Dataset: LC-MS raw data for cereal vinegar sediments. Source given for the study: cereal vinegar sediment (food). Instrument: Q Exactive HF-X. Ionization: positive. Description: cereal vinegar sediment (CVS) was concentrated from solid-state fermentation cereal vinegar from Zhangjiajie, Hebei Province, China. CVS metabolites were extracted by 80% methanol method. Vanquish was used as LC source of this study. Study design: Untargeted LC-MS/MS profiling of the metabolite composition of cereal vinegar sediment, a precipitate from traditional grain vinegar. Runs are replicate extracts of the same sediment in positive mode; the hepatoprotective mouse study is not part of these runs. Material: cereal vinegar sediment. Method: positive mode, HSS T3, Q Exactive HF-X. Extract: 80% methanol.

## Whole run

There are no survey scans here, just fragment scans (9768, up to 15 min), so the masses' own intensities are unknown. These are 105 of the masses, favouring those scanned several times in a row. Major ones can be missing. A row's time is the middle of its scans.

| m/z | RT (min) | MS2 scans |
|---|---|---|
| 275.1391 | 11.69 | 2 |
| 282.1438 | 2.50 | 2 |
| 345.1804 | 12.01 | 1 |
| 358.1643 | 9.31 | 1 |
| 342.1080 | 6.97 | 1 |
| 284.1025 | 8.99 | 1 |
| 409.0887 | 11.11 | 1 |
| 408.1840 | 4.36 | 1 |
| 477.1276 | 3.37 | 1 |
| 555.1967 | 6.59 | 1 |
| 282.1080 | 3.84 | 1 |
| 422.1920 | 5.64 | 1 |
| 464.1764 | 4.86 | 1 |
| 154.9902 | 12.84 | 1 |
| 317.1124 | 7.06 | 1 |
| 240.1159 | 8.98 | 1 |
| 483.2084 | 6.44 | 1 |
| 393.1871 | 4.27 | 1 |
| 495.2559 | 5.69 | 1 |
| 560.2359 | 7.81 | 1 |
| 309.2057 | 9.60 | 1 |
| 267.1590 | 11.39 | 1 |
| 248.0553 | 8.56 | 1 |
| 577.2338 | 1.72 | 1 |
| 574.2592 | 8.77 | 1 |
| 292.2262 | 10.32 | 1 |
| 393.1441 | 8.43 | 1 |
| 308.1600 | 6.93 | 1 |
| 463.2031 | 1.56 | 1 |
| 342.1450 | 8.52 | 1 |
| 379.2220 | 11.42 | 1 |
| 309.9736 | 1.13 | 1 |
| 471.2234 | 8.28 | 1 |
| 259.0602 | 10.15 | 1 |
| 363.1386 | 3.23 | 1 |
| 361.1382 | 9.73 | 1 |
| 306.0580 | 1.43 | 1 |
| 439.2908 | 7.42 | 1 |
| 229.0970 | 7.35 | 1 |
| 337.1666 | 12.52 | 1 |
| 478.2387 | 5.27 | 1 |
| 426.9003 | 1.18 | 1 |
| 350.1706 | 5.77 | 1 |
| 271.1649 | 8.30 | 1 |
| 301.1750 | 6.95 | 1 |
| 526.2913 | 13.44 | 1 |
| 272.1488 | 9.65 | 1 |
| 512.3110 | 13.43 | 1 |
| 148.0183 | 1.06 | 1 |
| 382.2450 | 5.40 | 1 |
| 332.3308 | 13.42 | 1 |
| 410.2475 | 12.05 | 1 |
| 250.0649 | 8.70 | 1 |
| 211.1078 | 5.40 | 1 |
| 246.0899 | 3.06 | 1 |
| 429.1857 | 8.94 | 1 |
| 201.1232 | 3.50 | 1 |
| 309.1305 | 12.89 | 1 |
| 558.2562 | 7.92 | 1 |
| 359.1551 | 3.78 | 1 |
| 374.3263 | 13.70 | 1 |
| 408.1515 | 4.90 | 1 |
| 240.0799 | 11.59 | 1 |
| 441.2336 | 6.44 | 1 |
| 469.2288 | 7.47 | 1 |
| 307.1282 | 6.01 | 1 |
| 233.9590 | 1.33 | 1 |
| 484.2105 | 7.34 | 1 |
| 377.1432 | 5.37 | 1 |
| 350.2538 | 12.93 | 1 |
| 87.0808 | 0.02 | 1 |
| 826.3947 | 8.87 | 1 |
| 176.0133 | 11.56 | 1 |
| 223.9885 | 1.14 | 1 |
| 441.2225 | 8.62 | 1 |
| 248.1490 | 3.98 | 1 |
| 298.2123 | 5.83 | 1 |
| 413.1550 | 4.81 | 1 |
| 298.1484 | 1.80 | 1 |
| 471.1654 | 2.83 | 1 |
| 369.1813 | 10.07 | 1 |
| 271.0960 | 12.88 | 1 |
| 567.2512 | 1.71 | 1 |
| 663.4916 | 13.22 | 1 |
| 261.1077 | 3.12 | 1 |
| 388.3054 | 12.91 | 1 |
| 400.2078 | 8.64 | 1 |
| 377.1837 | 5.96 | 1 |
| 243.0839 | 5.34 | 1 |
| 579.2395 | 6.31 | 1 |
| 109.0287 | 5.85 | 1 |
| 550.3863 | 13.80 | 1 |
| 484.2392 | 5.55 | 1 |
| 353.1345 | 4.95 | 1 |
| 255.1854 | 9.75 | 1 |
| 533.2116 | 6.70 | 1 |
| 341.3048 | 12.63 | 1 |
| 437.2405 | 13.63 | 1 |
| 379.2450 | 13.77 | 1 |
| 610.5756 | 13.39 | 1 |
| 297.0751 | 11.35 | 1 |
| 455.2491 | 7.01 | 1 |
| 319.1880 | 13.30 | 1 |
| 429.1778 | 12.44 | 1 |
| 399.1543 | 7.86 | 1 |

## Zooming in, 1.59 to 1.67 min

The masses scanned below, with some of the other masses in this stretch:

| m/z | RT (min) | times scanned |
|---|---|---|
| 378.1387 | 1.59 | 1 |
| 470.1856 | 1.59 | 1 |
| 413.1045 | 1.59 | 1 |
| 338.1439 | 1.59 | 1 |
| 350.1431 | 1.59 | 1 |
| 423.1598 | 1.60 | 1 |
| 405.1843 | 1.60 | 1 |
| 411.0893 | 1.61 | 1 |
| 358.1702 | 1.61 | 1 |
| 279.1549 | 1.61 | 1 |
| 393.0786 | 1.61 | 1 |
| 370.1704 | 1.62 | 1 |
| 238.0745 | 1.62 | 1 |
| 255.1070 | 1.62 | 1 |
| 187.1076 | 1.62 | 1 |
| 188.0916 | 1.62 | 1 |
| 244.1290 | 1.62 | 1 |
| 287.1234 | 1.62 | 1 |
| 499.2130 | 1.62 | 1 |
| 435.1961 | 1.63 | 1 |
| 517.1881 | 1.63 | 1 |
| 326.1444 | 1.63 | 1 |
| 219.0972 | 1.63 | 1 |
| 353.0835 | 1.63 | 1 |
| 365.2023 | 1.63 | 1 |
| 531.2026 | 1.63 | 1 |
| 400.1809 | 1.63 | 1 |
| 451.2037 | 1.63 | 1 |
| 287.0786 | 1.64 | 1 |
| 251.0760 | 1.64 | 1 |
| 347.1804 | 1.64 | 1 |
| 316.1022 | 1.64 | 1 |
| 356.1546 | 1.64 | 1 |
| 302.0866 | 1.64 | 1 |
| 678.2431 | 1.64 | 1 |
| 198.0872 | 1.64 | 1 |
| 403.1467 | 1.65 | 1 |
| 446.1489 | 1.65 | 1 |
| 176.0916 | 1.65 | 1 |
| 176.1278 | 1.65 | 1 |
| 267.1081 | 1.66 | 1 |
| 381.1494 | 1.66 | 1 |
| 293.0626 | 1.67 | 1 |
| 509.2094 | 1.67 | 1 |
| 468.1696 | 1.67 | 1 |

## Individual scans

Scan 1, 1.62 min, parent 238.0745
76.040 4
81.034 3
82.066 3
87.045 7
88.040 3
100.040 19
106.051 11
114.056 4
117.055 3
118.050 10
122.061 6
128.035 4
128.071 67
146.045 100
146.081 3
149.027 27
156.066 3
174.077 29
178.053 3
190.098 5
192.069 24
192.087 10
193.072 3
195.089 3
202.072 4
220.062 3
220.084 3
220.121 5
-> Ion C8H16NO5S+, likely [M+H]+ of C8H15NO5S; structure open. Class: Carboxylic acids and derivatives.
Peak assignments: 87.045 C4H7O2+; 100.040 C4H6NO2+; 106.051 C3H8NO3+; 114.056 C5H8NO2+; 118.050 C4H8NO3+; 122.061 C7H8NO+; 128.035 C5H6NO3+; 128.071 C6H10NO2+; 146.045 C5H8NO4+; 149.027 C5H9O3S+; 174.077 C7H12NO4+; 192.069 C7H14NO3S+; 192.087 C7H14NO5+; 202.072 C8H12NO5+

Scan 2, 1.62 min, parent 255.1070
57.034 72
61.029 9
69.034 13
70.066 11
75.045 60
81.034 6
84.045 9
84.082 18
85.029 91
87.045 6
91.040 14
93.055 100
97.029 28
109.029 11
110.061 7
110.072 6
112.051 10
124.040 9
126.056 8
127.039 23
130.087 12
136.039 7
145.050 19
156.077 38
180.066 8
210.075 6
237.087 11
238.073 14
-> Precursor loses C6H10O5 to 93.055, C6H12O6 to 75.045. Small ions: 156.077 C6H10N3O2+, 136.039 C7H6NO2+, 130.087 C6H12NO2+, 127.039 C6H7O3+, 126.056 C6H8NO2+, 112.051 C4H6N3O+, 110.072 C5H8N3+, 109.029 C6H5O2+, 97.029 C5H5O2+, 93.055 C3H9O3+, 91.040 C3H7O3+, 87.045 C4H7O2+, 85.029 C4H5O2+, 84.045 C4H6NO+, 81.034 C5H5O+, 75.045 C3H7O2+, 70.066 C4H8N+, 69.034 C4H5O+.

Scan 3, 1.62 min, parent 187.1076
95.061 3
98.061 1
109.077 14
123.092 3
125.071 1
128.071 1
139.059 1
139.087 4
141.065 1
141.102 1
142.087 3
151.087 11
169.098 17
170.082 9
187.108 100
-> Ion C8H15N2O3+, likely [M+H]+ of C8H14N2O3; structure open. Class: Azoles.
Peak assignments: 95.061 C5H7N2+; 98.061 C5H8NO+; 109.077 C6H9N2+; 123.092 C7H11N2+; 125.071 C6H9N2O+; 128.071 C6H10NO2+; 139.087 C7H11N2O+; 141.102 C7H13N2O+; 142.087 C7H12NO2+; 151.087 C8H11N2O+; 169.098 C8H13N2O2+; 170.082 C8H12NO3+; 187.108 C8H15N2O3+ (precursor)

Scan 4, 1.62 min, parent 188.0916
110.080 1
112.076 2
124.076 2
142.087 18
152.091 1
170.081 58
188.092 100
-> Ion formula C8H14NO4+; adduct and structure open.
Peak assignments: 112.076 C6H10NO+; 142.087 C7H12NO2+; 170.081 C8H12NO3+; 188.092 C8H14NO4+ (precursor)

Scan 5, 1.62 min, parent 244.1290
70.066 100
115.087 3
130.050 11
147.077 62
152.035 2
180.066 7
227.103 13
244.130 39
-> Likely Pro-Gln, NC(=O)CCC(NC(=O)C1CCCN1)C(=O)O or a close isomer (C10H17N3O4, [M+H]+). Class: Carboxylic acids and derivatives.
Peak assignments: 70.066 C4H8N+; 130.050 C5H8NO3+; 147.077 C5H11N2O3+; 180.066 C9H10NO3+; 227.103 C10H15N2O4+; 244.130 C10H18N3O4+ (precursor)

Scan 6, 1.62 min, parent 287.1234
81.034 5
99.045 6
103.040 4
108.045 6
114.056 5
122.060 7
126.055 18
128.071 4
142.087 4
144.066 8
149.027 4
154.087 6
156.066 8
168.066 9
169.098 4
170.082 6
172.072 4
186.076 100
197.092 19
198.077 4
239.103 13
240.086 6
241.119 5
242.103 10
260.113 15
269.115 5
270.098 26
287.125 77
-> Ion formula C12H19N2O6+; adduct and structure open. Class: Carboxylic acids and derivatives.
Peak assignments: 81.034 C5H5O+; 99.045 C5H7O2+; 108.045 C6H6NO+; 114.056 C5H8NO2+; 122.060 C7H8NO+; 126.055 C6H8NO2+; 128.071 C6H10NO2+; 144.066 C6H10NO3+; 154.087 C8H12NO2+; 156.066 C7H10NO3+; 168.066 C8H10NO3+; 170.082 C8H12NO3+; 186.076 C8H12NO4+; 197.092 C9H13N2O3+; 239.103 C11H15N2O4+; 241.119 C11H17N2O4+; 242.103 C11H16NO5+; 260.113 C11H18NO6+; 269.115 C12H17N2O5+; 270.098 C12H16NO6+; 287.125 C12H19N2O6+ (precursor)

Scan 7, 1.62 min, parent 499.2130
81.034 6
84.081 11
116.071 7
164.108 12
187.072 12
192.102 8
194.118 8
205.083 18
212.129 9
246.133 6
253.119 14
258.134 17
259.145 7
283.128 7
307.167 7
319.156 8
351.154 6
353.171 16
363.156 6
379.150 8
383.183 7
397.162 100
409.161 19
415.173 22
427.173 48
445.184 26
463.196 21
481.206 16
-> Ion C19H35N2O13+, likely [M+H]+ of C19H34N2O13; structure open.
Peak assignments: 81.034 C5H5O+; 84.081 C5H10N+; 116.071 C5H10NO2+; 164.108 C10H14NO+; 187.072 C7H11N2O4+; 192.102 C11H14NO2+; 194.118 C11H16NO2+; 205.083 C7H13N2O5+; 212.129 C11H18NO3+; 253.119 C12H17N2O4+; 258.134 C12H20NO5+; 259.145 C15H19N2O2+; 307.167 C16H23N2O4+; 319.156 C18H23O5+; 353.171 C17H25N2O6+; 363.156 C18H23N2O6+; 383.183 C18H27N2O7+; 397.162 C18H25N2O8+; 409.161 C19H25N2O8+; 415.173 C18H27N2O9+; 427.173 C19H27N2O9+; 445.184 C19H29N2O10+; 463.196 C19H31N2O11+; 481.206 C19H33N2O12+

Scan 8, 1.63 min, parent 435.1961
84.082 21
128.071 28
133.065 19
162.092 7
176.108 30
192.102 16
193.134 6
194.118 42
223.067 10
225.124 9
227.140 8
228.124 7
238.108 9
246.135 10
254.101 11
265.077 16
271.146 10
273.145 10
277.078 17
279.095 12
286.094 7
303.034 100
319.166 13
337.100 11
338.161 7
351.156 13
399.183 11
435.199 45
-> Best ion formula, uncertain: C18H31N2O10+. This ion alone may not settle the call.
Peak assignments: 84.082 C5H10N+; 128.071 C6H10NO2+; 133.065 C9H9O+; 162.092 C10H12NO+; 176.108 C11H14NO+; 192.102 C11H14NO2+; 193.134 C11H17N2O+; 194.118 C11H16NO2+; 225.124 C11H17N2O3+; 227.140 C11H19N2O3+; 228.124 C11H18NO4+; 238.108 C12H16NO4+; 246.135 C11H20NO5+; 273.145 C12H21N2O5+; 286.094 C12H16NO7+; 319.166 C17H23N2O4+; 338.161 C17H24NO6+; 351.156 C17H23N2O6+; 435.199 C18H31N2O10+ (precursor)

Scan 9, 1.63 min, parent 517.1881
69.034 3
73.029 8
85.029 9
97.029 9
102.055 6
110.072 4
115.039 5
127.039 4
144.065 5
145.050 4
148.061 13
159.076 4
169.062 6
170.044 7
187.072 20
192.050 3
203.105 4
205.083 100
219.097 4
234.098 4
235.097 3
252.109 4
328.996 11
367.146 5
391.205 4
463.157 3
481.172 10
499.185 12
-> Small ions: 169.062 C7H9N2O3+, 115.039 C5H7O3+, 102.055 C4H8NO2+, 97.029 C5H5O2+, 85.029 C4H5O2+, 73.029 C3H5O2+.

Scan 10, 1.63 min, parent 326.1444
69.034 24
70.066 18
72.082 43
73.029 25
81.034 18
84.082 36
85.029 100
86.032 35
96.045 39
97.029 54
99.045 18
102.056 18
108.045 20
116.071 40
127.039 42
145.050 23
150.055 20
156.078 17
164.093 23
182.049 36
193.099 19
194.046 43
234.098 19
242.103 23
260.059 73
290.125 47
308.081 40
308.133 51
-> Ion C12H24NO9+, likely [M+H]+ of C12H23NO9; structure open.
Peak assignments: 69.034 C4H5O+; 70.066 C4H8N+; 72.082 C4H10N+; 73.029 C3H5O2+; 81.034 C5H5O+; 84.082 C5H10N+; 85.029 C4H5O2+; 96.045 C5H6NO+; 97.029 C5H5O2+; 99.045 C5H7O2+; 102.056 C4H8NO2+; 108.045 C6H6NO+; 116.071 C5H10NO2+; 127.039 C6H7O3+; 145.050 C6H9O4+; 150.055 C8H8NO2+; 164.093 C6H14NO4+; 194.046 C9H8NO4+; 234.098 C9H16NO6+; 242.103 C11H16NO5+; 290.125 C12H20NO7+

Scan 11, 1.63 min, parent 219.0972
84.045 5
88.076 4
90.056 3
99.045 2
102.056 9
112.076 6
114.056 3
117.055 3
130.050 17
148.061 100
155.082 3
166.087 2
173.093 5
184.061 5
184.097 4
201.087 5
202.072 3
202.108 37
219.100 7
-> Ion C8H15N2O5+, likely [M+H]+ of C8H14N2O5; structure open.
Peak assignments: 84.045 C4H6NO+; 102.056 C4H8NO2+; 112.076 C6H10NO+; 130.050 C5H8NO3+; 148.061 C5H10NO4+; 173.093 C7H13N2O3+; 184.061 C8H10NO4+; 201.087 C8H13N2O4+; 219.100 C8H15N2O5+ (precursor)
Ranked candidates for C8H14N2O5 [M+H]+: Alanine glutamate, CC(N)C(=O)NC(CCC(=O)O)C(=O)O: 0.11; not listed: 0.89

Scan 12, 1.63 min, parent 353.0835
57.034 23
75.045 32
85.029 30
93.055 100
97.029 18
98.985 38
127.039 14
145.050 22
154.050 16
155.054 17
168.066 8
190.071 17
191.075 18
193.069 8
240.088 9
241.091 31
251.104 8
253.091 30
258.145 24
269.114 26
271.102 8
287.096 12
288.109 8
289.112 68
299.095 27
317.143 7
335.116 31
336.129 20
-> Best ion formula, uncertain: C14H18NaO9+.

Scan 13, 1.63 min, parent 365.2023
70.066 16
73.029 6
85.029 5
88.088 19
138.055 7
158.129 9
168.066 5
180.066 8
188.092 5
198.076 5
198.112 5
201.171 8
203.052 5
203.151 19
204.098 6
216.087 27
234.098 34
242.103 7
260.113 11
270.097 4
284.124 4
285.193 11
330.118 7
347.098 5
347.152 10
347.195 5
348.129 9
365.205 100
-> Precursor loses C6H10O5 to 203.151. Small ions: 158.129 C7H16N3O+, 138.055 C7H8NO2+, 88.088 C3H10N3+, 85.029 C4H5O2+, 73.029 C3H5O2+, 70.066 C4H8N+. Possible markers: 70.066 (proline immonium).

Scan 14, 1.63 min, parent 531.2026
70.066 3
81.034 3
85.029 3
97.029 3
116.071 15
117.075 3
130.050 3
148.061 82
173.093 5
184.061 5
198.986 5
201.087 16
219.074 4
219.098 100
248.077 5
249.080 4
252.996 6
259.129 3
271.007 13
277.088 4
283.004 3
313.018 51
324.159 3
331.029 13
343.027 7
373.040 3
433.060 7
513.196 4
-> Best ion formula, uncertain: C19H35N2O15+.
Peak assignments: 116.071 C5H10NO2+; 148.061 C5H10NO4+; 173.093 C7H13N2O3+; 184.061 C8H10NO4+; 201.087 C8H13N2O4+; 219.098 C8H15N2O5+; 248.077 C9H14NO7+; 343.027 C8H11N2O13+

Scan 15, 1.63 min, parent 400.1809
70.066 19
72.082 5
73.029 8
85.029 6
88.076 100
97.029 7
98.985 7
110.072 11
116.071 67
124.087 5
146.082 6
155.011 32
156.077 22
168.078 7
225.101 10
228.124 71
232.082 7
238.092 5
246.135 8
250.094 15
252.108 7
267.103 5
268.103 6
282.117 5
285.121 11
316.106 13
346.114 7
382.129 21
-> Best ion formula, uncertain: C15H30NO11+.
Peak assignments: 70.066 C4H8N+; 72.082 C4H10N+; 73.029 C3H5O2+; 85.029 C4H5O2+; 88.076 C4H10NO+; 97.029 C5H5O2+; 116.071 C5H10NO2+; 146.082 C6H12NO3+; 246.135 C11H20NO5+; 250.094 C9H16NO7+; 268.103 C9H18NO8+

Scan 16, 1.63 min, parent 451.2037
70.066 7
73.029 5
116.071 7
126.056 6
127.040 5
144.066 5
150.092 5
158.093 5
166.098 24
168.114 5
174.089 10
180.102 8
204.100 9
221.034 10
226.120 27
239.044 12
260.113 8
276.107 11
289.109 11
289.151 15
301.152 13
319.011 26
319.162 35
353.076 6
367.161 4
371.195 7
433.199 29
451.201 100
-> Precursor loses C5H8O4 to 319.162. Small ions: 168.114 C8H14N3O+, 166.098 C8H12N3O+, 158.093 C6H12N3O2+, 150.092 C9H12NO+, 144.066 C6H10NO3+, 127.040 C6H7O3+, 126.056 C6H8NO2+, 116.071 C5H10NO2+, 73.029 C3H5O2+, 70.066 C4H8N+. Possible markers: 70.066 (proline immonium).

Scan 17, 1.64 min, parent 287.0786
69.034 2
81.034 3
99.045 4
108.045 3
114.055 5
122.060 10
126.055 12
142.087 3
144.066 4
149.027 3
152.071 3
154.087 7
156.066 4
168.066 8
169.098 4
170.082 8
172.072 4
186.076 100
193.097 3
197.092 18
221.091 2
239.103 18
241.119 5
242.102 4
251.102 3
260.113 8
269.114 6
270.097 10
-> Small ions: 170.082 C8H12NO3+, 168.066 C8H10NO3+, 154.087 C8H12NO2+, 126.055 C6H8NO2+, 122.060 C7H8NO+. Formula candidates: C11H16N2O5P+ 0.22.

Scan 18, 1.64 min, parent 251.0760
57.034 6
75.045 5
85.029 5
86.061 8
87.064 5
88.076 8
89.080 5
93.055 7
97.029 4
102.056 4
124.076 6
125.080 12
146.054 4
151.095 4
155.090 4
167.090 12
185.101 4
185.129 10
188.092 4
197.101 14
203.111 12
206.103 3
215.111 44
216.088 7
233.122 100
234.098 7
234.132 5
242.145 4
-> Small ions: 124.076 C7H10NO+, 93.055 C3H9O3+, 88.076 C4H10NO+, 86.061 C4H8NO+.

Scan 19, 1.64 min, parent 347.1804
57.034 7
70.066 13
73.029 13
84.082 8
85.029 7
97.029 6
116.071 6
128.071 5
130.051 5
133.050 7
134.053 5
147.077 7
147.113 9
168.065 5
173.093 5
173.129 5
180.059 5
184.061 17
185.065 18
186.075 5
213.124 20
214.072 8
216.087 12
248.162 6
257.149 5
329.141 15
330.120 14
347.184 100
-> Small ions: 173.129 C8H17N2O2+, 173.093 C7H13N2O3+, 147.113 C6H15N2O2+, 147.077 C5H11N2O3+, 133.050 C5H9O4+, 130.051 C5H8NO3+, 128.071 C6H10NO2+, 116.071 C5H10NO2+, 97.029 C5H5O2+, 85.029 C4H5O2+, 84.082 C5H10N+. Possible markers: 84.082 (lysine or pipecolate immonium).

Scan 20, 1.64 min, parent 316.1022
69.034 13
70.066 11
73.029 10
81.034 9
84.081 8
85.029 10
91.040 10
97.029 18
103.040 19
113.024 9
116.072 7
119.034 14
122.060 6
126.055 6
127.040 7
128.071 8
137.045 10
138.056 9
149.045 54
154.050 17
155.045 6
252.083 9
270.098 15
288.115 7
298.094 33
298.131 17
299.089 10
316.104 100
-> Ion C13H18NO8+, likely [M+H]+ of C13H17NO8; structure open.
Peak assignments: 69.034 C4H5O+; 70.066 C4H8N+; 73.029 C3H5O2+; 81.034 C5H5O+; 84.081 C5H10N+; 85.029 C4H5O2+; 91.040 C3H7O3+; 97.029 C5H5O2+; 103.040 C4H7O3+; 113.024 C5H5O3+; 116.072 C5H10NO2+; 119.034 C4H7O4+; 122.060 C7H8NO+; 126.055 C6H8NO2+; 127.040 C6H7O3+; 128.071 C6H10NO2+; 137.045 C4H9O5+; 138.056 C7H8NO2+; 149.045 C5H9O5+; 154.050 C7H8NO3+; 270.098 C12H16NO6+; 298.094 C13H16NO7+; 316.104 C13H18NO8+ (precursor)
Ranked candidates for C13H17NO8 [M+H]+: O=C(O)c1cccc(O)c1NCC(=O)C(O)C(O)C(O)CO (in silico): 0.04; O=C1NC2C=CC(OC3OC(CO)C(O)C(O)C3O)=CC2O1: 0.03; O=C(O)c1cc(NC2OC(CO)C(O)C(O)C2O)ccc1O: 0.03; not listed: 0.90

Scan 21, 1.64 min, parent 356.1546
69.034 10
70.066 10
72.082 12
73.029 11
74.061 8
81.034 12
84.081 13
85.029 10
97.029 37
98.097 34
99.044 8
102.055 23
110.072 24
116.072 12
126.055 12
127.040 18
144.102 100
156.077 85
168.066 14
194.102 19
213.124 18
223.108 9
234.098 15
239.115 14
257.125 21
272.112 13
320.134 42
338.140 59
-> Best ion formula, uncertain: C13H26NO10+. This ion alone may not settle the call.
Peak assignments: 69.034 C4H5O+; 70.066 C4H8N+; 72.082 C4H10N+; 73.029 C3H5O2+; 74.061 C3H8NO+; 81.034 C5H5O+; 84.081 C5H10N+; 85.029 C4H5O2+; 97.029 C5H5O2+; 98.097 C6H12N+; 99.044 C5H7O2+; 102.055 C4H8NO2+; 116.072 C5H10NO2+; 126.055 C6H8NO2+; 127.040 C6H7O3+; 144.102 C7H14NO2+; 168.066 C8H10NO3+; 194.102 C7H16NO5+; 234.098 C9H16NO6+; 239.115 C12H17NO4+•; 257.125 C9H21O8+

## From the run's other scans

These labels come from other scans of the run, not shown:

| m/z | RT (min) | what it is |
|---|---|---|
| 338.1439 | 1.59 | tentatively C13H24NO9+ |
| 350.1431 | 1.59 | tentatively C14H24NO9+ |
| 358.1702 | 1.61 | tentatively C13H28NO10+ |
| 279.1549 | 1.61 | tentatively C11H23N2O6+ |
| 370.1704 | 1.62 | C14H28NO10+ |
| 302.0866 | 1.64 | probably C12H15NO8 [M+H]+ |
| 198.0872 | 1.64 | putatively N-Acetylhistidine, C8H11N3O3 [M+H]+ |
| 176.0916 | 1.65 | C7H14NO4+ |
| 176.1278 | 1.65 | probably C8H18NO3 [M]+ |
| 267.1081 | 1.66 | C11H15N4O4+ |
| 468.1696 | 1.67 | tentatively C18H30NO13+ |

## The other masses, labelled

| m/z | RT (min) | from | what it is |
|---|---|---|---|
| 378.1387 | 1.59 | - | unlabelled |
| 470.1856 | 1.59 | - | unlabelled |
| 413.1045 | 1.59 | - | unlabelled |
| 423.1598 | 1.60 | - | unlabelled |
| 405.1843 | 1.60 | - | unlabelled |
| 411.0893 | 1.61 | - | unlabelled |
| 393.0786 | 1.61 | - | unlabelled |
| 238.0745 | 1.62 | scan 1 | probably C8H15NO5S [M+H]+ |
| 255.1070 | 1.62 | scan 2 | unlabelled |
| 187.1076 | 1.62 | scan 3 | probably C8H14N2O3 [M+H]+ |
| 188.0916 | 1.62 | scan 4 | C8H14NO4+ |
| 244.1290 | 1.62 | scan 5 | likely Pro-Gln or an isomer, C10H17N3O4 [M+H]+ |
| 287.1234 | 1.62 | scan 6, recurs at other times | C12H19N2O6+ (perhaps background, or a peak's tail) |
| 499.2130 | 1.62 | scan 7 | probably C19H34N2O13 [M+H]+ |
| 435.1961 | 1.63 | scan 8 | tentatively C18H31N2O10+ |
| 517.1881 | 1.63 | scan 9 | unlabelled |
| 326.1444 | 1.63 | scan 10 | probably C12H23NO9 [M+H]+ |
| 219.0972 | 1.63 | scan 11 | probably C8H14N2O5 [M+H]+ |
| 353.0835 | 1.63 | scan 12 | tentatively C14H18NaO9+ |
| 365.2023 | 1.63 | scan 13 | unlabelled |
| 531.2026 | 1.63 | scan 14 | tentatively C19H35N2O15+ |
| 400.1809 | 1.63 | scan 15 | tentatively C15H30NO11+ |
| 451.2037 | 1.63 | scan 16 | unlabelled |
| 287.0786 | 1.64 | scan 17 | unlabelled |
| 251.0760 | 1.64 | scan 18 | unlabelled |
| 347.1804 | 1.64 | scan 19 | unlabelled |
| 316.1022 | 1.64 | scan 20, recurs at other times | probably C13H17NO8 [M+H]+ (perhaps background, or a peak's tail) |
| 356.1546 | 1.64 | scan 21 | tentatively C13H26NO10+ |
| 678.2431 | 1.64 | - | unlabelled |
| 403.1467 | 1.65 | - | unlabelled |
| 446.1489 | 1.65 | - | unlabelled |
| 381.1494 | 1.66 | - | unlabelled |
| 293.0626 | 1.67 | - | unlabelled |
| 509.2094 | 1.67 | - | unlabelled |